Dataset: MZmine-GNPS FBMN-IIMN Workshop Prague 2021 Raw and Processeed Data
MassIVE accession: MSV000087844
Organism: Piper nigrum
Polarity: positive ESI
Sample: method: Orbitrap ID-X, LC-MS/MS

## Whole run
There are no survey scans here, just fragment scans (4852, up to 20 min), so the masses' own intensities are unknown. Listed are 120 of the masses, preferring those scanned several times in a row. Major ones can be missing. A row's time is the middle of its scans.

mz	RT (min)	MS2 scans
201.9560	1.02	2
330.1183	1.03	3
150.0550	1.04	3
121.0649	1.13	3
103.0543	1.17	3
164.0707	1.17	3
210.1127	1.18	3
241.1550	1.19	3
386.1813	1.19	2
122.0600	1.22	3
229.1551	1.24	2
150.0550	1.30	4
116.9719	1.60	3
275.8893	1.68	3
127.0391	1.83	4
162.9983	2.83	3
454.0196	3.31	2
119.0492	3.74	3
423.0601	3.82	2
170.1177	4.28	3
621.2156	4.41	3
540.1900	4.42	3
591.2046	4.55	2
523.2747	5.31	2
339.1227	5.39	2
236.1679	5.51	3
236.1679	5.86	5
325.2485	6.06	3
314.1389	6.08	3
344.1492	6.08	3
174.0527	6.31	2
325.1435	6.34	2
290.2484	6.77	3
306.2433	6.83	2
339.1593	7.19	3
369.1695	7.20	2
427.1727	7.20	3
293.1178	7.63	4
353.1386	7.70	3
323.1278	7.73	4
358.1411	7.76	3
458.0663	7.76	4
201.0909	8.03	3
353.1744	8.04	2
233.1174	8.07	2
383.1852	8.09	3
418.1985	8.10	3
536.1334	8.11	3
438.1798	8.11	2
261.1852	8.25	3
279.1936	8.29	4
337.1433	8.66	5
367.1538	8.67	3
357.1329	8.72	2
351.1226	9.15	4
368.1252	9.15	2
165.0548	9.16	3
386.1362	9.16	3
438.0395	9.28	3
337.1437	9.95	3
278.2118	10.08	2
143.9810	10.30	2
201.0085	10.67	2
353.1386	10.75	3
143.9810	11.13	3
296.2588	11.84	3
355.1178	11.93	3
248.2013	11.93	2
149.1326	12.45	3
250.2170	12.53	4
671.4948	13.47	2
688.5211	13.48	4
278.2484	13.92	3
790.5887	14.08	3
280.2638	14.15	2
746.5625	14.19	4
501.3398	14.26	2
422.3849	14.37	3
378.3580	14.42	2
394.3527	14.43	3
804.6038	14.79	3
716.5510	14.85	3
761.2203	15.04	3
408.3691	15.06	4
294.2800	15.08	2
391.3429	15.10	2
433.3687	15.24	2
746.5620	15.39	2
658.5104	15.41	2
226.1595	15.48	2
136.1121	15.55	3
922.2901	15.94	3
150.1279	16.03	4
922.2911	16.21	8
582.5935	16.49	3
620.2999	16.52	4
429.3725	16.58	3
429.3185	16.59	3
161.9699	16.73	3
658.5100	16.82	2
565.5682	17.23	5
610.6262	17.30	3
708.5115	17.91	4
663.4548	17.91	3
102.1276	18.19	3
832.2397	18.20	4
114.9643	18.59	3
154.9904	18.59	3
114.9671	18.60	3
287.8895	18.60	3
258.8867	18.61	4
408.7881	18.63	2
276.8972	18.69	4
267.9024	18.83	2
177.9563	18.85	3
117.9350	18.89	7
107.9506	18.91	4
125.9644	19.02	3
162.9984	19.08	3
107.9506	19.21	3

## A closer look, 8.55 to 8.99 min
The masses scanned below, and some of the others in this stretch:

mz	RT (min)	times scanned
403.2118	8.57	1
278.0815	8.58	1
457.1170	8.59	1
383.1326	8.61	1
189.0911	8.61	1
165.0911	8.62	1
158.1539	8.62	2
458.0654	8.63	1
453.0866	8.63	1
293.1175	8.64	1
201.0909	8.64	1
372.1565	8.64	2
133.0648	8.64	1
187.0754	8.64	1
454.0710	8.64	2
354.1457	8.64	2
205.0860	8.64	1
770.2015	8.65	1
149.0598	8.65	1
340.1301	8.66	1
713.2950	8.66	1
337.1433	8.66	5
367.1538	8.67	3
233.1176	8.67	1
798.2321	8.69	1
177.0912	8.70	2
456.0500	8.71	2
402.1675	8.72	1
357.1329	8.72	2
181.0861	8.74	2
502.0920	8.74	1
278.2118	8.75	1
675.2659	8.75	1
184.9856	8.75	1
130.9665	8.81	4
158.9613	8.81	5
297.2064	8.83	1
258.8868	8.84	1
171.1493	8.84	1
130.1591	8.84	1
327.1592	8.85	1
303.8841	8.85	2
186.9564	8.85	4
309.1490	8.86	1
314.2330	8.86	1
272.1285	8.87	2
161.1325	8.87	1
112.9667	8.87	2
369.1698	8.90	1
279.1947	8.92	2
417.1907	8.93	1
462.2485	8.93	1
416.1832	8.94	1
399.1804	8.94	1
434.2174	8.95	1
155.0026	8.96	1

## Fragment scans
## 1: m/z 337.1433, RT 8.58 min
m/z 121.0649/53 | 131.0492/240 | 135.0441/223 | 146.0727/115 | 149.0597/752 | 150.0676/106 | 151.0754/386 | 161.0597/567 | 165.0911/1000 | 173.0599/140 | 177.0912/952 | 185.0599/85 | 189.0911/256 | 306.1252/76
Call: Composition C21H21O4+; not identified further. Estimated probability 0.97.
Fragment ions: 121.0649: C8H9O+; 131.0492: C9H7O+; 135.0441: C8H7O2+; 146.0727: C10H10O+•; 149.0597: C9H9O2+; 150.0676: C9H10O2+•; 151.0754: C9H11O2+; 161.0597: C10H9O2+; 165.0911: C10H13O2+; 173.0599: C11H9O2+; 177.0912: C11H13O2+; 185.0599: C12H9O2+; 189.0911: C12H13O2+

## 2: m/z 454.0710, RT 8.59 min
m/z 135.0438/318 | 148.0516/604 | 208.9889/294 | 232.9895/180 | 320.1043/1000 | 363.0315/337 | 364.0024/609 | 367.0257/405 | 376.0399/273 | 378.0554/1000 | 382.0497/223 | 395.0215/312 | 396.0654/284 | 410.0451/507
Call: Reads as metal adduct ion. Estimated probability 0.69.

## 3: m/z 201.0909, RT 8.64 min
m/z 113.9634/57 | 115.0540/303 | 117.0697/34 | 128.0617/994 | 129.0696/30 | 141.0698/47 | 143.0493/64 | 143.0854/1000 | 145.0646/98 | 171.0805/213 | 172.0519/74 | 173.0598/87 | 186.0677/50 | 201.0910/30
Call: Composition C13H13O2+; not identified further. Estimated probability 0.99.
Fragment ions: 115.0540: C9H7+; 128.0617: C10H8+•; 141.0698: C11H9+; 143.0493: C10H7O+; 143.0854: C11H11+; 145.0646: C10H9O+; 171.0805: C12H11O+; 173.0598: C11H9O2+; 201.0910: precursor

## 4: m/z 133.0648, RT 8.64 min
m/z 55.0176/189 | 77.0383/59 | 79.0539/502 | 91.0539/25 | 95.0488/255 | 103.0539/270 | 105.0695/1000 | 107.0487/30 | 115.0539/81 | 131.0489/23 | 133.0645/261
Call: Composition C9H9O+; not identified further. Estimated probability 1.00.
Fragment ions: 55.0176: C3H3O+; 77.0383: C6H5+; 79.0539: C6H7+; 95.0488: C6H7O+; 103.0539: C8H7+; 105.0695: C8H9+; 115.0539: C9H7+; 133.0645: precursor

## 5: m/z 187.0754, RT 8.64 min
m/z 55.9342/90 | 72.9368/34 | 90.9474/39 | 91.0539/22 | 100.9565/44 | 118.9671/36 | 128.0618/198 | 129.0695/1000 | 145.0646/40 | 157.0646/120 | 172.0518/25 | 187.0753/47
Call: Composition C12H11O2+; not identified further. Estimated probability 0.98.
Fragment ions: 128.0618: C10H8+•; 129.0695: C10H9+; 145.0646: C10H9O+; 157.0646: C11H9O+; 187.0753: precursor

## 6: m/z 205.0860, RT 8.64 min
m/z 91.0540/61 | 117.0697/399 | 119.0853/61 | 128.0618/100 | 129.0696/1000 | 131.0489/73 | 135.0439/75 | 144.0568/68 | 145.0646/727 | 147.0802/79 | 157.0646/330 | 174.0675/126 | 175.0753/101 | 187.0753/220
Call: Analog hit: 1-[3-hydroxy-2-(2-hydroxypropan-2-yl)-2,3-dihydro-1-benzofuran-5-yl]ethanone | CC(=O)c1ccc2c(c1)C(O)C(C(C)(C)O)O2 | [M+H-H2O]+ | delta -14.0157 | -CH2. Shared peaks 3, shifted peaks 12. Ion formula C12H13O3+. The link is tentative.
Fragment ions: 91.0540: C7H7+; 117.0697: C9H9+; 119.0853: C9H11+; 129.0696: C10H9+; 135.0439: C8H7O2+; 145.0646: C10H9O+; 157.0646: C11H9O+; 174.0675: C11H10O2+•; 175.0753: C11H11O2+; 187.0753: C12H11O2+

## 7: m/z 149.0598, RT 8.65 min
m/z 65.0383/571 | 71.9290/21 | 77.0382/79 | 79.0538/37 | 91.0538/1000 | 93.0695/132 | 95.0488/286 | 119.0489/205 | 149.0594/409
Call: Composition C9H9O2+; not identified further. Estimated probability 1.00.
Fragment ions: 65.0383: C5H5+; 77.0382: C6H5+; 91.0538: C7H7+; 93.0695: C7H9+; 95.0488: C6H7O+; 119.0489: C8H7O+; 149.0594: precursor

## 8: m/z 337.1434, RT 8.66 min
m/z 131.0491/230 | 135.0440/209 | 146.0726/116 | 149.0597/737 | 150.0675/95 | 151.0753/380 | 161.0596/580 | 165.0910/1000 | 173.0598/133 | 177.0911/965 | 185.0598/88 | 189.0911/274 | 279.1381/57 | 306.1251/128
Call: Composition C21H21O4+; not identified further. Estimated probability 0.97.
Fragment ions: 131.0491: C9H7O+; 135.0440: C8H7O2+; 146.0726: C10H10O+•; 149.0597: C9H9O2+; 151.0753: C9H11O2+; 161.0596: C10H9O2+; 165.0910: C10H13O2+; 173.0598: C11H9O2+; 177.0911: C11H13O2+; 185.0598: C12H9O2+; 189.0911: C12H13O2+; 279.1381: C19H19O2+; 306.1251: C20H18O3+•

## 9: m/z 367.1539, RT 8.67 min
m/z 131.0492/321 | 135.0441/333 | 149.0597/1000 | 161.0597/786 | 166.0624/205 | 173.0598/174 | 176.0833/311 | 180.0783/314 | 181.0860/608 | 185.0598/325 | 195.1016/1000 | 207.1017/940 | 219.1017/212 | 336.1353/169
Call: Level 4: C22H23O5+.
Fragment ions: 131.0492: C9H7O+; 135.0441: C8H7O2+; 149.0597: C9H9O2+; 161.0597: C10H9O2+; 166.0624: C9H10O3+•; 173.0598: C11H9O2+; 176.0833: C11H12O2+•; 180.0783: C10H12O3+•; 181.0860: C10H13O3+; 185.0598: C12H9O2+; 195.1016: C11H15O3+; 207.1017: C12H15O3+; 219.1017: C13H15O3+; 336.1353: C21H20O4+•

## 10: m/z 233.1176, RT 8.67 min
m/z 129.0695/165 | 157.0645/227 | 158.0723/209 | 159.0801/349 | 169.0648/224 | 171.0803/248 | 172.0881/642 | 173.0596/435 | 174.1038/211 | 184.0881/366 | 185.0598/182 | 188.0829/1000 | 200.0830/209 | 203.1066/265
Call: Composition C14H17O3+; not identified further. Estimated probability 1.00.
Fragment ions: 129.0695: C10H9+; 157.0645: C11H9O+; 158.0723: C11H10O+•; 159.0801: C11H11O+; 169.0648: C12H9O+; 171.0803: C12H11O+; 172.0881: C12H12O+•; 173.0596: C11H9O2+; 174.1038: C12H14O+•; 184.0881: C13H12O+•; 185.0598: C12H9O2+; 188.0829: C12H12O2+•; 200.0830: C13H12O2+•; 203.1066: C13H15O2+

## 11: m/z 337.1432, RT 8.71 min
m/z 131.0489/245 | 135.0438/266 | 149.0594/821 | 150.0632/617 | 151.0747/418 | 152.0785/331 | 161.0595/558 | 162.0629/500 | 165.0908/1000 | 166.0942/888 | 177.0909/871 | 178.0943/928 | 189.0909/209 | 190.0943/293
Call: Composition C21H21O4+; not identified further. Estimated probability 0.97.
Fragment ions: 131.0489: C9H7O+; 135.0438: C8H7O2+; 149.0594: C9H9O2+; 151.0747: C9H11O2+; 161.0595: C10H9O2+; 165.0908: C10H13O2+; 177.0909: C11H13O2+; 189.0909: C12H13O2+

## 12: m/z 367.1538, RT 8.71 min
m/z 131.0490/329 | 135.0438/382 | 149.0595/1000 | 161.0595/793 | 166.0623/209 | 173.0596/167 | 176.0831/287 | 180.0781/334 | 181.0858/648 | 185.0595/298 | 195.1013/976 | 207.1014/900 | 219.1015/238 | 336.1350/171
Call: Level 4: C22H23O5+.
Fragment ions: 131.0490: C9H7O+; 135.0438: C8H7O2+; 149.0595: C9H9O2+; 161.0595: C10H9O2+; 166.0623: C9H10O3+•; 173.0596: C11H9O2+; 176.0831: C11H12O2+•; 180.0781: C10H12O3+•; 181.0858: C10H13O3+; 185.0595: C12H9O2+; 195.1013: C11H15O3+; 207.1014: C12H15O3+; 219.1015: C13H15O3+; 336.1350: C21H20O4+•

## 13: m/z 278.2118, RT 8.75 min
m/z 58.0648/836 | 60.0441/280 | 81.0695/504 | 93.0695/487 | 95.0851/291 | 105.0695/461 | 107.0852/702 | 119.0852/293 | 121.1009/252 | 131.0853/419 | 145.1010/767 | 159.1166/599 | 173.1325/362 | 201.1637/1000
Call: Composition C17H28NO2+; not identified further. Estimated probability 0.99.
Fragment ions: 58.0648: C3H8N+; 60.0441: C2H6NO+; 81.0695: C6H9+; 93.0695: C7H9+; 95.0851: C7H11+; 105.0695: C8H9+; 107.0852: C8H11+; 119.0852: C9H11+; 121.1009: C9H13+; 131.0853: C10H11+; 145.1010: C11H13+; 159.1166: C12H15+; 173.1325: C13H17+; 201.1637: C15H21+

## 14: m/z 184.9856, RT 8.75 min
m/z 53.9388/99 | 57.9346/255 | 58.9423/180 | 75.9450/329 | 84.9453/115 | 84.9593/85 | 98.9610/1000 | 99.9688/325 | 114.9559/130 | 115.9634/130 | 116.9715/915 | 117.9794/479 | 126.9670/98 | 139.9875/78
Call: Reads as inorganic or metal-containing ion. Estimated probability 0.80.

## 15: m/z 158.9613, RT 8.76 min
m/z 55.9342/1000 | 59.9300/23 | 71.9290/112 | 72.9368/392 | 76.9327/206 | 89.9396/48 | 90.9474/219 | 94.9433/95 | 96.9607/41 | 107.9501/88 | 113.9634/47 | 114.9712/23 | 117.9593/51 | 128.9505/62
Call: Reads as salt cluster ion. Estimated probability 0.80.

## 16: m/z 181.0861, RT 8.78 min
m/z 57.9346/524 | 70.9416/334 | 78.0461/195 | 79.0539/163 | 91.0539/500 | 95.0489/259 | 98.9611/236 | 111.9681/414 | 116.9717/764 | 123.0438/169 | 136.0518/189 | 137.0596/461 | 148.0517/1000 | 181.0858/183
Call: [M+H-H2O]+ of C10H14O4; a weak lead is 3,4,5-Trimethoxybenzyl alcohol, COc1cc(CO)cc(OC)c1OC or something close to it. Estimated probability 0.52.
Structure candidates for C10H14O4 [M+H-H2O]+, most likely first: 48% 3,4,5-Trimethoxybenzyl alcohol, COc1cc(CO)cc(OC)c1OC; 52% not listed
Fragment ions: 78.0461: C6H6+•; 79.0539: C6H7+; 91.0539: C7H7+; 95.0489: C6H7O+; 123.0438: C7H7O2+; 136.0518: C8H8O2+•; 137.0596: C8H9O2+; 148.0517: C9H8O2+•; 181.0858: precursor

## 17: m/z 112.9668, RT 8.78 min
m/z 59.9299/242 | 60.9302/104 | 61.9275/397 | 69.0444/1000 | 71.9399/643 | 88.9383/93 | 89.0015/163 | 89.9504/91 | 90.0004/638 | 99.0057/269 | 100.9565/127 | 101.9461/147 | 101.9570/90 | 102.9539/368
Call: Reads as inorganic or metal-containing ion. Estimated probability 0.80.

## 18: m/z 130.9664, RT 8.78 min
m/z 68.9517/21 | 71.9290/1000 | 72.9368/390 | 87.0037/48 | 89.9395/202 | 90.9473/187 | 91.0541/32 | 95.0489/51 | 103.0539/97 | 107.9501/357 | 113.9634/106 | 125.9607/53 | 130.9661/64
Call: Reads as inorganic or metal-containing ion. Estimated probability 0.80.

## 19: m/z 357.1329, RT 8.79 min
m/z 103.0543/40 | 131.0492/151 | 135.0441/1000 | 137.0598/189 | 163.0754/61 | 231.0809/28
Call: [M+H]+ of C20H20O6; a weak lead is Haplomyrfolin, COc1cc(CC2COC(=O)C2Cc2ccc3c(c2)OCO3)ccc1O or something close to it. Estimated probability 0.52. Likely class: Furanoid lignans.
Structure candidates for C20H20O6 [M+H]+, most likely first: 28% Haplomyrfolin, COc1cc(CC2COC(=O)C2Cc2ccc3c(c2)OCO3)ccc1O; 4% Pluviatolide, COc1cc(CC2C(=O)OCC2Cc2ccc3c(c2)OCO3)ccc1O; 68% not listed
Fragment ions: 131.0492: C9H7O+; 135.0441: C8H7O2+; 137.0598: C8H9O2+; 163.0754: C10H11O2+

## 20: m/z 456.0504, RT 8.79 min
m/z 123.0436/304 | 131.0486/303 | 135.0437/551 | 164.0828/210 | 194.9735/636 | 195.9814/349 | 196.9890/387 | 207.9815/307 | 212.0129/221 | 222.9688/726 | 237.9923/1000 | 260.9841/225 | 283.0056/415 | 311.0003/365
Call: Reads as metal adduct ion. Estimated probability 0.59.

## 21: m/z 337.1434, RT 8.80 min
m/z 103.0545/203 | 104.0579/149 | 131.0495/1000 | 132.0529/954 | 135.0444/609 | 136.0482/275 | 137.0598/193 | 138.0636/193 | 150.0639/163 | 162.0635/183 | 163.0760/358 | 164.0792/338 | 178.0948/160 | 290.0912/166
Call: Composition C21H21O4+; not identified further. This scan alone may not settle the call.

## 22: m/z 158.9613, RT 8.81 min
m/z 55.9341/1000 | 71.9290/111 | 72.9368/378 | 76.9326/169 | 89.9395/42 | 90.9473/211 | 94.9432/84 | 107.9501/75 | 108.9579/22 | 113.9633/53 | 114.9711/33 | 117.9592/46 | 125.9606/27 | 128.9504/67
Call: Reads as salt cluster ion. Estimated probability 0.80.

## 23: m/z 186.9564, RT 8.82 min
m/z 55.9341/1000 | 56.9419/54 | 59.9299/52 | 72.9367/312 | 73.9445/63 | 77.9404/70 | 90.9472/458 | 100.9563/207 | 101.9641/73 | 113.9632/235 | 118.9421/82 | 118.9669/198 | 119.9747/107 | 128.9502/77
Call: Reads as inorganic or metal-containing ion. Estimated probability 0.80.

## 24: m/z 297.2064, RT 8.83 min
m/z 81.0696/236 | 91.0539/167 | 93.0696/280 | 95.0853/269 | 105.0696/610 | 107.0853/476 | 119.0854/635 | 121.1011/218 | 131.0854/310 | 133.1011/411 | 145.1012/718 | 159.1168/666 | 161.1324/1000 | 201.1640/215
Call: Ion formula probably C17H29O4+. Estimated probability 0.69.
Fragment ions: 81.0696: C6H9+; 91.0539: C7H7+; 93.0696: C7H9+; 95.0853: C7H11+; 105.0696: C8H9+; 107.0853: C8H11+; 119.0854: C9H11+; 121.1011: C9H13+; 131.0854: C10H11+; 133.1011: C10H13+; 145.1012: C11H13+; 159.1168: C12H15+; 161.1324: C12H17+; 201.1640: C15H21+

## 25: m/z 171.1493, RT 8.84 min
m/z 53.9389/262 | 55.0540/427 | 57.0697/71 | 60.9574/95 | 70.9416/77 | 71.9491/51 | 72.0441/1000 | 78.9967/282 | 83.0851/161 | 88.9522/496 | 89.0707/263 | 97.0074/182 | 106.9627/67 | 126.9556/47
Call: C9H19N2O+; most likely C9H18N2O as [M+H]+. No structure assigned. Estimated probability 0.97.
Structure candidates for C9H18N2O [M+H]+, most likely first: 44% 3-Cyclohexyl-1,1-dimethylurea, CN(C)C(=O)NC1CCCCC1; 56% not listed
Fragment ions: 55.0540: C4H7+; 57.0697: C4H9+; 72.0441: C3H6NO+; 83.0851: C6H11+; 89.0707: C3H9N2O+

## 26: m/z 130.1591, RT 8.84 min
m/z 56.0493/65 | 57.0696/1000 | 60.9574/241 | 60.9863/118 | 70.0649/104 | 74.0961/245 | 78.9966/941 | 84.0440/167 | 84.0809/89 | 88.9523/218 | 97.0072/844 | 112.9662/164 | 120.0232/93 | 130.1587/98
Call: Ion formula probably C8H20N+. Some main peaks are unassigned, so the spectrum may be mixed.

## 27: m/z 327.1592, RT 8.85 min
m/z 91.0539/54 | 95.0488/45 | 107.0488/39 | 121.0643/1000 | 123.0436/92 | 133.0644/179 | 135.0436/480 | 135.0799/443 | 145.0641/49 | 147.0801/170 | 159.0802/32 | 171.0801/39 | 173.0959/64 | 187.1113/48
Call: Composition C20H23O4+; not identified further. Estimated probability 1.00.
Fragment ions: 91.0539: C7H7+; 95.0488: C6H7O+; 121.0643: C8H9O+; 123.0436: C7H7O2+; 133.0644: C9H9O+; 135.0436: C8H7O2+; 135.0799: C9H11O+; 145.0641: C10H9O+; 147.0801: C10H11O+; 173.0959: C12H13O+; 187.1113: C13H15O+

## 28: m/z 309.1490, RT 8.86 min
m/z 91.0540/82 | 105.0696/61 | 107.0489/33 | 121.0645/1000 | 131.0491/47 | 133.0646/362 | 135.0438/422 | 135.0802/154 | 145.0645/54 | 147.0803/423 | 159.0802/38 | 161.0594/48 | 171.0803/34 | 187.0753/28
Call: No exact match. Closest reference: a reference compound, CCC1CC(=Cc2ccc(OC)cc2)C(=O)C(=Cc2ccc(OC)cc2)C1 ([M+H]+ 363.1955), shifted by -54.0470 (-C4H6). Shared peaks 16, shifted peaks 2. That gives C20H20O3 ([M+H]+). The scaffold is a hypothesis.
Fragment ions: 91.0540: C7H7+; 105.0696: C8H9+; 107.0489: C7H7O+; 121.0645: C8H9O+; 131.0491: C9H7O+; 133.0646: C9H9O+; 135.0438: C8H7O2+; 135.0802: C9H11O+; 145.0645: C10H9O+; 147.0803: C10H11O+; 159.0802: C11H11O+; 171.0803: C12H11O+

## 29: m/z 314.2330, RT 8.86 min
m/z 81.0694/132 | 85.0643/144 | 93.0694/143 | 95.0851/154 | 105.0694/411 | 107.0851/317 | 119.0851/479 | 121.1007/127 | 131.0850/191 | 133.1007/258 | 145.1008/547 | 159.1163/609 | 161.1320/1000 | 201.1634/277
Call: Composition C17H32NO4+; not identified further. Estimated probability 0.99.
Fragment ions: 81.0694: C6H9+; 85.0643: C5H9O+; 93.0694: C7H9+; 95.0851: C7H11+; 105.0694: C8H9+; 107.0851: C8H11+; 119.0851: C9H11+; 121.1007: C9H13+; 131.0850: C10H11+; 133.1007: C10H13+; 145.1008: C11H13+; 159.1163: C12H15+; 161.1320: C12H17+; 201.1634: C15H21+

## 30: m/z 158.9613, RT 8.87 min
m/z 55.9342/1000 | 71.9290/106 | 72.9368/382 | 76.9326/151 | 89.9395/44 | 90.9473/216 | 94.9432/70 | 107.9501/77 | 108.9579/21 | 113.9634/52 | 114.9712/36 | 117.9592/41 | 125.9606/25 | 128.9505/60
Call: Reads as salt cluster ion. Estimated probability 0.80.

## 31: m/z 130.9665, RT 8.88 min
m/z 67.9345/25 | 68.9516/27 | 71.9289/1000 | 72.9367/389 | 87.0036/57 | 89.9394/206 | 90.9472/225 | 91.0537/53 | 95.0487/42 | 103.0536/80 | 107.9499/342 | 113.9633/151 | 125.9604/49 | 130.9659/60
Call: Reads as inorganic or metal-containing ion. Estimated probability 0.80.

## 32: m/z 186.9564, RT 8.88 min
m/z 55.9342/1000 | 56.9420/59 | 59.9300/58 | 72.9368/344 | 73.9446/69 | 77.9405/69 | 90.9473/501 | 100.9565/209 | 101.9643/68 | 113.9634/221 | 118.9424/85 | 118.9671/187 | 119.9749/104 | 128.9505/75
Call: Reads as inorganic or metal-containing ion. Estimated probability 0.80.

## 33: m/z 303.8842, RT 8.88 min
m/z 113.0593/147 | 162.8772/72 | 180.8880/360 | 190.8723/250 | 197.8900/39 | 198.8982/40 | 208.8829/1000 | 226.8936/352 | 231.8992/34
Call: Reads as inorganic or metal-containing ion. Estimated probability 0.80.

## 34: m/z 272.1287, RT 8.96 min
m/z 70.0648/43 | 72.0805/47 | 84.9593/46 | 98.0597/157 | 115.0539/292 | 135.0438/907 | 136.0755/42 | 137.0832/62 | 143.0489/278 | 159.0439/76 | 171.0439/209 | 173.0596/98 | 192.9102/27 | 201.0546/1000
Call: Neutral formula C16H17NO3 ([M+H]+); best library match Piperyline, SMILES O=C(C=CC=Cc1ccc2c(c1)OCO2)N1CCCC1. Compound class: Organoheterocyclic compounds / Benzodioxoles.
Fragment ions: 98.0597: C5H8NO+; 115.0539: C9H7+; 135.0438: C8H7O2+; 136.0755: C8H10NO+; 143.0489: C10H7O+; 159.0439: C10H7O2+; 171.0439: C11H7O2+; 173.0596: C11H9O2+; 201.0546: C12H9O3+

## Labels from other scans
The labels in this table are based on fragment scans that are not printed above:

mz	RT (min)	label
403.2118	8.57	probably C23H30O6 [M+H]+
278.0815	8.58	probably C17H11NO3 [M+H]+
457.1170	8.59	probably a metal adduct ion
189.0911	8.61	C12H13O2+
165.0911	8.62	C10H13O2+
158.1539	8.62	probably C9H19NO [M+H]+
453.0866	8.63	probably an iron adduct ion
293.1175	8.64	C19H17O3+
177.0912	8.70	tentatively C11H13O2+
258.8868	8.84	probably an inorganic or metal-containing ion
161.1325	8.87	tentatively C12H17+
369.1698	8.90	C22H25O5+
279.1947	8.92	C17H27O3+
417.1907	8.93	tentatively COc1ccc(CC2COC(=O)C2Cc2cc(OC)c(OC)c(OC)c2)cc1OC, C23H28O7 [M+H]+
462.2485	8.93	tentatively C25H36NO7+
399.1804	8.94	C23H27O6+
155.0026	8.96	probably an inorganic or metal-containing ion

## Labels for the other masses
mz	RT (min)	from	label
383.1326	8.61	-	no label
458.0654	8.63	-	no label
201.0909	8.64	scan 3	C13H13O2+
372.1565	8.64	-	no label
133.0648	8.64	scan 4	C9H9O+
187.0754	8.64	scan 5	C12H11O2+
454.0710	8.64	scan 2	probably a metal adduct ion
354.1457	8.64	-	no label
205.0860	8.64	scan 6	C12H13O3+
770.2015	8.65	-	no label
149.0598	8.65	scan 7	C9H9O2+
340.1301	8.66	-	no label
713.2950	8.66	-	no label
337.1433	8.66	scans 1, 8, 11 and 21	C21H21O4+
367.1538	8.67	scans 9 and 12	C22H23O5+
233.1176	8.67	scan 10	C14H17O3+
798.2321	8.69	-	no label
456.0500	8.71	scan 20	probably a metal adduct ion
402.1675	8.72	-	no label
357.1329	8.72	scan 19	tentatively Haplomyrfolin or an isomer, C20H20O6 [M+H]+
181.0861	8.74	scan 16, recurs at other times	tentatively 3,4,5-Trimethoxybenzyl alcohol or an isomer, C10H14O4 [M+H-H2O]+ (perhaps background, or a peak's tail)
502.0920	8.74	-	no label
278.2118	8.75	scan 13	C17H28NO2+
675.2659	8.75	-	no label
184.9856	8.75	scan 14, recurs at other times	probably an inorganic or metal-containing ion (perhaps background, or a peak's tail)
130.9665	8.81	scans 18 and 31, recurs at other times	probably an inorganic or metal-containing ion (perhaps background, or a peak's tail)
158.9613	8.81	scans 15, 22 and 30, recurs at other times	probably a salt cluster ion (perhaps background, or a peak's tail)
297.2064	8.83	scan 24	tentatively C17H29O4+
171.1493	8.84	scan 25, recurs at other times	probably C9H18N2O [M+H]+ (perhaps background, or a peak's tail)
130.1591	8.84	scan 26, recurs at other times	tentatively C8H20N+ (the spectrum may be mixed) (perhaps background, or a peak's tail)
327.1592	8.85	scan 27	C20H23O4+
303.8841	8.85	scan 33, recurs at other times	probably an inorganic or metal-containing ion (perhaps background, or a peak's tail)
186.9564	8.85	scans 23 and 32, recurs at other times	probably an inorganic or metal-containing ion (perhaps background, or a peak's tail)
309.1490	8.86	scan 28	probably C20H20O3 [M+H]+
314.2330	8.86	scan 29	C17H32NO4+
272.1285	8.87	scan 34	putatively Piperyline, C16H17NO3 [M+H]+
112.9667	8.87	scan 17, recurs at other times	probably an inorganic or metal-containing ion (perhaps background, or a peak's tail)
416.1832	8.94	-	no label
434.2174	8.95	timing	probably [M+NH4]+ of the molecule that gives 417.1907 (C23H28O7)

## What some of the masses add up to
- At 8.93 min, 2 masses probably come from one molecule, tentatively COc1ccc(CC2COC(=O)C2Cc2cc(OC)c(OC)c(OC)c2)cc1OC (C23H28O7): 417.1907 [M+H]+ and 434.2174 [M+NH4]+.